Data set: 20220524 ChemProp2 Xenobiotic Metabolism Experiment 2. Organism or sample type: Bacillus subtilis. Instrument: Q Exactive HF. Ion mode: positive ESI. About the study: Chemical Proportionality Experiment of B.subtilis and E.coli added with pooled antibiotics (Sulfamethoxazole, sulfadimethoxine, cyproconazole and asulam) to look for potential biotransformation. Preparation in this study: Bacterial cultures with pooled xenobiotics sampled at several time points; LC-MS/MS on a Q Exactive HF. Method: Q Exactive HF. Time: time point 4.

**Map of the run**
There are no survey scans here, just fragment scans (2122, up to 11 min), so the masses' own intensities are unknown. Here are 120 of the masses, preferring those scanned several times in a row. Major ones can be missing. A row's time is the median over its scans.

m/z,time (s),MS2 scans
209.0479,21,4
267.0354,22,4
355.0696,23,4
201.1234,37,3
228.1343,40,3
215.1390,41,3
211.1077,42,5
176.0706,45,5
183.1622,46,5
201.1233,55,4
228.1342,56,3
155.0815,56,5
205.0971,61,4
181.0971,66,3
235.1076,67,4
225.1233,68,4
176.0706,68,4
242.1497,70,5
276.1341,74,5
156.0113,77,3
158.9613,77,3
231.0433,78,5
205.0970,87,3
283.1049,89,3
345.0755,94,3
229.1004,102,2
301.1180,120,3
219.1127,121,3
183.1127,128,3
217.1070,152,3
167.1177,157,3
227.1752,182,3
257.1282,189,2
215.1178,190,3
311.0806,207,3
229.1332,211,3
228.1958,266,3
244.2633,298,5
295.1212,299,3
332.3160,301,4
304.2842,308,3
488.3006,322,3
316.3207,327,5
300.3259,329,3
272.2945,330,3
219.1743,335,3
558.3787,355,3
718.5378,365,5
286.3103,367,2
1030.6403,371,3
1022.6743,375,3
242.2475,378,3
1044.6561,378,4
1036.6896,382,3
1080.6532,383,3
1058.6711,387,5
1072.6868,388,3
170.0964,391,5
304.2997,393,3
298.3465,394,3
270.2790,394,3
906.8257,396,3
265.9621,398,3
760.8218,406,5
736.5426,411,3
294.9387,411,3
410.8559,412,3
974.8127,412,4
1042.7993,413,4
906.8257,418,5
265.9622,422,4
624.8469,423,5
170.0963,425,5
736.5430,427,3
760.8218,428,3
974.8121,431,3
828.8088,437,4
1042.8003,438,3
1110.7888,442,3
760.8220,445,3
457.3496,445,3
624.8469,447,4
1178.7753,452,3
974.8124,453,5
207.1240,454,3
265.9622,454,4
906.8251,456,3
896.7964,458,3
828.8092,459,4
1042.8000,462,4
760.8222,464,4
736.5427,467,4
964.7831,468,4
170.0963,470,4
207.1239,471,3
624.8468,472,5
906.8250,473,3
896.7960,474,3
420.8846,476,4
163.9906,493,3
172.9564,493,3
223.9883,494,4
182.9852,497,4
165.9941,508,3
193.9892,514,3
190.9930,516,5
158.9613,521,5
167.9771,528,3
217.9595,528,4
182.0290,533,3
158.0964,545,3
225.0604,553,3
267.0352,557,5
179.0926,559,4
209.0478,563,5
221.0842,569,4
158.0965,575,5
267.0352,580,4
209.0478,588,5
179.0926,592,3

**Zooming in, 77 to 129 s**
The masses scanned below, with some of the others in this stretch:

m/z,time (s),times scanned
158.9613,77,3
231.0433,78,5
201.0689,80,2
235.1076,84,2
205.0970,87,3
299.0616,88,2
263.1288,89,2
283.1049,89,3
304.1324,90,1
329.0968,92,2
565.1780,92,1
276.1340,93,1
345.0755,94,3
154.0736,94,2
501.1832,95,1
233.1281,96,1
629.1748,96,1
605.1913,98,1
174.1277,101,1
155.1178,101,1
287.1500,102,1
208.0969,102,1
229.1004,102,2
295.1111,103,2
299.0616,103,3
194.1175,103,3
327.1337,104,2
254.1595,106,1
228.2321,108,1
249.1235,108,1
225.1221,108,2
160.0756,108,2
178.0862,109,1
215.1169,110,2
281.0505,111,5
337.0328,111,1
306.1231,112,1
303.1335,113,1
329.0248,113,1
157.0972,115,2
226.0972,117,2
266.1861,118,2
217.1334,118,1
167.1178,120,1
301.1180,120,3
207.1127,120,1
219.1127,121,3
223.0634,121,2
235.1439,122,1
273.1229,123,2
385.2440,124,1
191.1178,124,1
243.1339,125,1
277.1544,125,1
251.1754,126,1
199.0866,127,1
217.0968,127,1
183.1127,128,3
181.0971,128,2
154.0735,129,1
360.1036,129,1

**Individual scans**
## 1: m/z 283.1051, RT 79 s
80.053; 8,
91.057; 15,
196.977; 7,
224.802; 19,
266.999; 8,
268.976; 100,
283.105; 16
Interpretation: Ion formula C14H16N2NaO3+; adduct and structure open. This ion alone may not settle the call. Some main peaks are unassigned, so the spectrum may be mixed.

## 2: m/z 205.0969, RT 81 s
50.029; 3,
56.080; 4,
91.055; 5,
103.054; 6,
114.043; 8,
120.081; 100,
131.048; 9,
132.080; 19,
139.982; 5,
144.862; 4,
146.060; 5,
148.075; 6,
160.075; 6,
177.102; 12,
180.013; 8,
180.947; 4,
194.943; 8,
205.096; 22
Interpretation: [M+H]+ of C11H12N2O2; a weak lead is O=C1CNC(=O)C(Cc2ccccc2)N1 or something close to it. (p = 0.56). Class: Carboxylic acids and derivatives.
Peak formulas, by exact mass: 91.055: C7H7+ | 103.054: C8H7+ | 120.081: C8H10N+ | 131.048: C9H7O+ | 132.080: C9H10N+ | 146.060: C9H8NO+ | 148.075: C9H10NO+ | 160.075: C10H10NO+ | 177.102: C10H13N2O+ | 205.096: C11H13N2O2+ precursor

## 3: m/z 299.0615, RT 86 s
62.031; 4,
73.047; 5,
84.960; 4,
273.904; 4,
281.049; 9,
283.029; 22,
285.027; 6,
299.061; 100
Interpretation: Likely metal adduct ion. (p = 0.52)

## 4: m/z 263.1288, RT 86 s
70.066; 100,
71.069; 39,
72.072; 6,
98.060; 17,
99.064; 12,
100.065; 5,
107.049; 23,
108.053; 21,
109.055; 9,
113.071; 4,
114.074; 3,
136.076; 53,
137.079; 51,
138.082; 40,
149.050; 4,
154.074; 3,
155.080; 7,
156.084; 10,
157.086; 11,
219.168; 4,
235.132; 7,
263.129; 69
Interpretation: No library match. Formula: undetermined. Low-mass fragments fit 157.086 C8H13O3+, 107.049 C7H7O+, 98.060 C5H8NO+, 70.066 C4H8N+. Commonly read as 70.066 (proline immonium), though other structures fit.

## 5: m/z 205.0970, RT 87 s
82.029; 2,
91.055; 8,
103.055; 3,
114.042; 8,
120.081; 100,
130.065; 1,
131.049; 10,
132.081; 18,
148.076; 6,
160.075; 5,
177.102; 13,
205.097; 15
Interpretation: [M+H]+ of C11H12N2O2; a weak lead is O=C1CNC(=O)C(Cc2ccccc2)N1 or something close to it. (p = 0.58). Class: Carboxylic acids and derivatives.
Peak formulas, by exact mass: 91.055: C7H7+ | 120.081: C8H10N+ | 131.049: C9H7O+ | 132.081: C9H10N+ | 148.076: C9H10NO+ | 160.075: C10H10NO+ | 177.102: C10H13N2O+ | 205.097: C11H13N2O2+ precursor

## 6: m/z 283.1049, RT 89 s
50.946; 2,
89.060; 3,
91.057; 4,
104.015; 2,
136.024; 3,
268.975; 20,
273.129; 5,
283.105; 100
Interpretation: Ion formula C14H16N2NaO3+; adduct and structure open. This ion alone may not settle the call.

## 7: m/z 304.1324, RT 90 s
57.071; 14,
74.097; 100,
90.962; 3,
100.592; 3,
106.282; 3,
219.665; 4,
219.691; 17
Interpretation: Best ion formula, uncertain: C12H22N3O4S+. (p = 0.62).
Candidates for C12H18N2O4S [M+NH4]+, with the chance of each: 26% 4-Hydroxytolbutamide, CCCCNC(=O)NS(=O)(=O)c1ccc(CO)cc1 | 74% not listed
Peak formulas, by exact mass: 57.071: C4H9+ | 74.097: C4H12N+

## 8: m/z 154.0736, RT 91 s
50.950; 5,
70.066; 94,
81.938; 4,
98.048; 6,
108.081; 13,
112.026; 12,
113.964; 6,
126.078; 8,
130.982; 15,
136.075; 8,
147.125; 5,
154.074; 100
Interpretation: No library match. Formula: undetermined. Precursor loses C3H6 to 112.026. Low-mass fragments fit 108.081 C7H10N+.

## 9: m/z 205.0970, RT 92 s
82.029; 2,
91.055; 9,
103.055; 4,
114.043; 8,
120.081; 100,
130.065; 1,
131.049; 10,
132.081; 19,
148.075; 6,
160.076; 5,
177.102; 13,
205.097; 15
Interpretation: [M+H]+ of C11H12N2O2; a weak lead is O=C1CNC(=O)C(Cc2ccccc2)N1 or something close to it. (p = 0.58). Class: Carboxylic acids and derivatives.
Peak formulas, by exact mass: 91.055: C7H7+ | 120.081: C8H10N+ | 131.049: C9H7O+ | 132.081: C9H10N+ | 148.075: C9H10NO+ | 160.076: C10H10NO+ | 177.102: C10H13N2O+ | 205.097: C11H13N2O2+ precursor

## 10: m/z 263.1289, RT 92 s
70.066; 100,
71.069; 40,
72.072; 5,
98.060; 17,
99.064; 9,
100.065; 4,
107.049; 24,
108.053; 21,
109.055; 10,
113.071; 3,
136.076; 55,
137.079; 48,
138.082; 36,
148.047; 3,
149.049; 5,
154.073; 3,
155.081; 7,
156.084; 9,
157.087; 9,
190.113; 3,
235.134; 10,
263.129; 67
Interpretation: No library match. Formula: undetermined. Low-mass fragments fit 107.049 C7H7O+, 98.060 C5H8NO+, 70.066 C4H8N+. Commonly read as 70.066 (proline immonium), though other structures fit.

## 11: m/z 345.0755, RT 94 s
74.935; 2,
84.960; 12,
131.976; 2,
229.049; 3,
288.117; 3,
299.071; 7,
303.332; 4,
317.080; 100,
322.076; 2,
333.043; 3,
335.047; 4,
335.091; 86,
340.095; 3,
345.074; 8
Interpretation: Best ion formula, uncertain: C21H13O5+. (p = 0.72).
Peak formulas, by exact mass: 299.071: C20H11O3+ | 317.080: C20H13O4+ | 345.074: C21H13O5+ precursor

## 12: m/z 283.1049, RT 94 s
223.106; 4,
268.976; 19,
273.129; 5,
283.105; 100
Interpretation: Ion formula C14H16N2NaO3+; adduct and structure open. This ion alone may not settle the call.

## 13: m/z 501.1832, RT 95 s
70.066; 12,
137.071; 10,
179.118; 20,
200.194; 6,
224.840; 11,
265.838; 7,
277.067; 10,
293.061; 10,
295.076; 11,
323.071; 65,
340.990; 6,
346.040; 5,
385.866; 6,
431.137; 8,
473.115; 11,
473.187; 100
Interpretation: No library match. Formula: undetermined. Low-mass fragments fit 137.071 C7H9N2O+, 70.066 C4H8N+.

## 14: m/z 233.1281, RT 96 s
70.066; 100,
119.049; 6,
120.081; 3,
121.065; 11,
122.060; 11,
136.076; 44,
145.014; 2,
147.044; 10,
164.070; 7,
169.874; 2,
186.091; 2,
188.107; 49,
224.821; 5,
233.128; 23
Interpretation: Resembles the [M+H]+ spectrum of tyrosyl-proline (NC(Cc1ccc(O)cc1)C(=O)N1CCCC1C(=O)O, m/z 279.1339); the precursor differs by -CH2O2. Ion C13H17N2O2+, neutral C13H16N2O2. The scaffold is a hypothesis.
Peak formulas, by exact mass: 70.066: C4H8N+ | 119.049: C8H7O+ | 120.081: C8H10N+ | 121.065: C8H9O+ | 136.076: C8H10NO+ | 147.044: C9H7O2+ | 188.107: C12H14NO+ | 233.128: C13H17N2O2+ precursor

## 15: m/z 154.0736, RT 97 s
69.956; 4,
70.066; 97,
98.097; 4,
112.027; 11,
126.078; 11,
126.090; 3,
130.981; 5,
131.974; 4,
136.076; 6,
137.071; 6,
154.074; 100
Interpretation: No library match. Formula: undetermined. Precursor loses CO to 126.078, C3H6 to 112.027. Low-mass fragments fit 137.071 C7H9N2O+.

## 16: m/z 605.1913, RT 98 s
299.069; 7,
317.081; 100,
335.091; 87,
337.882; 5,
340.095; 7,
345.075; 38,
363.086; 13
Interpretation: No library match. Candidate ion formulas, none certain: C35H29N2O8+ 0.17.

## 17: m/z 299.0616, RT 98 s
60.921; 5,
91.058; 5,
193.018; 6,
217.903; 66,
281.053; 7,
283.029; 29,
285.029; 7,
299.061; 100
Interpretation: Likely metal adduct ion. A better scan would help confirm this. (p = 0.73)

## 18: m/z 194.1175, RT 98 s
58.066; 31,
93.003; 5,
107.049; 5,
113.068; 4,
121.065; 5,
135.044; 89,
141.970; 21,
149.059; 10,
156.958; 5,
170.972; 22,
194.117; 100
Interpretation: Tentatively (4-carboxyphenyl)methyl-trimethylazanium, C[N+](C)(C)Cc1ccc(C(=O)O)cc1 (C11H16NO2, [M]+). (p = 0.54).
Candidates for C11H16NO2 [M]+, with the chance of each: 54% (4-carboxyphenyl)methyl-trimethylazanium, C[N+](C)(C)Cc1ccc(C(=O)O)cc1 | 6% (3-carboxyphenyl)methyl-trimethylazanium, C[N+](C)(C)Cc1cccc(C(=O)O)c1 | 40% not listed
Peak formulas, by exact mass: 58.066: C3H8N+ | 107.049: C7H7O+ | 121.065: C8H9O+ | 135.044: C8H7O2+ | 149.059: C9H9O2+ | 194.117: C11H16NO2+ precursor

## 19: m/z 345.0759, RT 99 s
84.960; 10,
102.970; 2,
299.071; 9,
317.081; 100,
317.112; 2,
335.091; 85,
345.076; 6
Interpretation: Best ion formula, uncertain: C21H13O5+. (p = 0.72).
Peak formulas, by exact mass: 299.071: C20H11O3+ | 317.081: C20H13O4+ | 345.076: C21H13O5+ precursor

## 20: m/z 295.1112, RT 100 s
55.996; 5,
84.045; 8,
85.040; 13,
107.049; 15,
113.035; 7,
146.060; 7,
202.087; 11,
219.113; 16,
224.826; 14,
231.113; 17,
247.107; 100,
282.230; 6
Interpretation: [M+H]+ of C14H18N2O3S; probably CSCCC1NC(=O)C(Cc2ccc(O)cc2)NC1=O or a near isomer. (p = 0.75). Class: Carboxylic acids and derivatives.
Peak formulas, by exact mass: 84.045: C4H6NO+ | 85.040: C3H5N2O+ | 107.049: C7H7O+ | 113.035: C4H5N2O2+ | 146.060: C9H8NO+ | 202.087: C12H12NO2+ | 219.113: C12H15N2O2+ | 231.113: C13H15N2O2+ | 247.107: C13H15N2O3+

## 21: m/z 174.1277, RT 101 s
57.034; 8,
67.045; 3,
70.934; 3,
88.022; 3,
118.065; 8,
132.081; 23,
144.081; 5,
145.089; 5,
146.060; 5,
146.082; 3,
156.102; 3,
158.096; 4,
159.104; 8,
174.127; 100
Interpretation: Likely 2,2,4-Trimethyl-1,2-dihydroquinoline, CC1=CC(C)(C)Nc2ccccc21 (C12H15N, [M+H]+). (p = 0.76).
Candidates for C12H15N [M+H]+, with the chance of each: 76% 2,2,4-Trimethyl-1,2-dihydroquinoline, CC1=CC(C)(C)Nc2ccccc21 | 24% not listed
Peak formulas, by exact mass: 118.065: C8H8N+ | 132.081: C9H10N+ | 144.081: C10H10N+ | 145.089: C10H11N+• | 158.096: C11H12N+ | 159.104: C11H13N+• | 174.127: C12H16N+ precursor

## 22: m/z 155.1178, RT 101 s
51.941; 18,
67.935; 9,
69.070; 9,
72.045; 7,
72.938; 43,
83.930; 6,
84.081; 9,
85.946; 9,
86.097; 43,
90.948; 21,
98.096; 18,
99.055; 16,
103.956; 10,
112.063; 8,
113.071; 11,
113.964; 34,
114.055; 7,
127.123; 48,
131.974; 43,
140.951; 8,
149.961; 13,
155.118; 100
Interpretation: Ion formula C8H15N2O+; adduct and structure open. A better scan would help confirm this.

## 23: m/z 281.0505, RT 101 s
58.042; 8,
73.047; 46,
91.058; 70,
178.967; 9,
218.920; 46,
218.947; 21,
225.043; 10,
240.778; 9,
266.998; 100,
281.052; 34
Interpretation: Likely siloxane background ion. (p = 0.95)

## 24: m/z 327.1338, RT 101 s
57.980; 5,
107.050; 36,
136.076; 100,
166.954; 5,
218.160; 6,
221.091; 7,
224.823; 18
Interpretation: [M+H]+ of C18H18N2O4; probably O=C1NC(Cc2ccc(O)cc2)C(=O)NC1Cc1ccc(O)cc1 or a near isomer. (p = 0.79). Class: Carboxylic acids and derivatives.
Peak formulas, by exact mass: 107.050: C7H7O+ | 136.076: C8H10NO+ | 221.091: C11H13N2O3+

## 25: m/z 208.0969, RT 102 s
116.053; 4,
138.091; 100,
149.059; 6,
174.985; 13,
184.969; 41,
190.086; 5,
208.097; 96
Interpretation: C11H14NO3+; most likely C11H13NO3 as [M+H]+. No structure assigned. A better scan would help confirm this. (p = 0.73).
Peak formulas, by exact mass: 138.091: C8H12NO+ | 149.059: C9H9O2+ | 190.086: C11H12NO2+ | 208.097: C11H14NO3+ precursor

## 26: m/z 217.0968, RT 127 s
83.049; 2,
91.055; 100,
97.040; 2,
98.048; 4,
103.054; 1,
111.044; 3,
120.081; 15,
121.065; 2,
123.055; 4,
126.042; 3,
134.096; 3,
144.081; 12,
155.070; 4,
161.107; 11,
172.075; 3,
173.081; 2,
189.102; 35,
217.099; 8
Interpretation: Ion formula C12H13N2O2+; adduct and structure open. (p = 1.00).
Peak formulas, by exact mass: 91.055: C7H7+ | 120.081: C8H10N+ | 123.055: C6H7N2O+ | 144.081: C10H10N+ | 161.107: C10H13N2+ | 189.102: C11H13N2O+ | 217.099: C12H13N2O2+ precursor

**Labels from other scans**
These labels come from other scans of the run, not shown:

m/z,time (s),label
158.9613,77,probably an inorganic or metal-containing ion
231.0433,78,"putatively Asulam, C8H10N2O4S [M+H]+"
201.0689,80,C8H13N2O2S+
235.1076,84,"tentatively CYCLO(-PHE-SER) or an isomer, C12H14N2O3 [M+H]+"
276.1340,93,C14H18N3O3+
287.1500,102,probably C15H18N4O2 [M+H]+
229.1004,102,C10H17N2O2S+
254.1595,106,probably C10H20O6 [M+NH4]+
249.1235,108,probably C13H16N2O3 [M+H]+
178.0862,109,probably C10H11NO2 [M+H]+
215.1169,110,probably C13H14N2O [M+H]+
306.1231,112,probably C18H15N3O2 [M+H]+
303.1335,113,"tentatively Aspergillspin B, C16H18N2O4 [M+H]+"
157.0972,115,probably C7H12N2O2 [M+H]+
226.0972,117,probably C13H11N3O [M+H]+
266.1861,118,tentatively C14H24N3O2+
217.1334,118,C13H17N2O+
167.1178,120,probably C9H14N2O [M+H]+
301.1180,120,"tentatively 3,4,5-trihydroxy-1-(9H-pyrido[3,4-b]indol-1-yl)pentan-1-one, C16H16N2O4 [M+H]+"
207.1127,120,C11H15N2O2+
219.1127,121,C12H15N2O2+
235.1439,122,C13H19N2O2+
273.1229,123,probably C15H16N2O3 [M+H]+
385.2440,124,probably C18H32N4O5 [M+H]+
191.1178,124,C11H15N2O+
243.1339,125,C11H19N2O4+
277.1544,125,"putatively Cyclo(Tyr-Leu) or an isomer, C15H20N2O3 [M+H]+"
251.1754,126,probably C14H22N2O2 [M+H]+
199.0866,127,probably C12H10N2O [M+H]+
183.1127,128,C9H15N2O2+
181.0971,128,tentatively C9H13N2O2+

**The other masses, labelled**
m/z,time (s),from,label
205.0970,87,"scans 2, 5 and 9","tentatively O=C1CNC(=O)C(Cc2ccccc2)N1 or an isomer, C11H12N2O2 [M+H]+"
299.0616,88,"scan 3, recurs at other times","probably a metal adduct ion (perhaps background, or a peak's tail)"
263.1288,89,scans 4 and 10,unknown
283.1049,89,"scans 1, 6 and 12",probably C14H16N2NaO3+ (the spectrum may be mixed)
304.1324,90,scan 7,tentatively C12H22N3O4S+
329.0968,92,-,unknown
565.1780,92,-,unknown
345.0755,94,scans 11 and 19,tentatively C21H13O5+
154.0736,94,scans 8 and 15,unknown
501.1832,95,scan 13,unknown
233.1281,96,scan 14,probably C13H16N2O2 [M+H]+
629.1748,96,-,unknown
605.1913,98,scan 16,unknown
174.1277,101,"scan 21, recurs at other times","likely 2,2,4-Trimethyl-1,2-dihydroquinoline, C12H15N [M+H]+, usually a lab contaminant (perhaps background, or a peak's tail)"
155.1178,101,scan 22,probably C8H15N2O+
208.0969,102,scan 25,probably C11H13NO3 [M+H]+
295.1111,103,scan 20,"likely CSCCC1NC(=O)C(Cc2ccc(O)cc2)NC1=O or an isomer, C14H18N2O3S [M+H]+"
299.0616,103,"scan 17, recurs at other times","probably a metal adduct ion (perhaps background, or a peak's tail)"
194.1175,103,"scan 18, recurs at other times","tentatively (4-carboxyphenyl)methyl-trimethylazanium, C11H16NO2 [M]+, usually a lab contaminant (perhaps background, or a peak's tail)"
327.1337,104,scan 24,"likely O=C1NC(Cc2ccc(O)cc2)C(=O)NC1Cc1ccc(O)cc1 or an isomer, C18H18N2O4 [M+H]+"
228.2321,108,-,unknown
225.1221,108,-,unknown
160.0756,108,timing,probably [M+H-H2O]+ of the molecule that gives 178.0862 (C10H11NO2)
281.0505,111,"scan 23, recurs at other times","probably a siloxane background ion (perhaps background, or a peak's tail)"
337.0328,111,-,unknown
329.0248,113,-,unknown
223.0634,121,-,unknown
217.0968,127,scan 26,C12H13N2O2+
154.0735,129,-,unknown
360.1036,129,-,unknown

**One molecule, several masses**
- At 109 s, 2 masses probably come from one molecule, C10H11NO2: 178.0862 [M+H]+ and 160.0756 [M+H-H2O]+.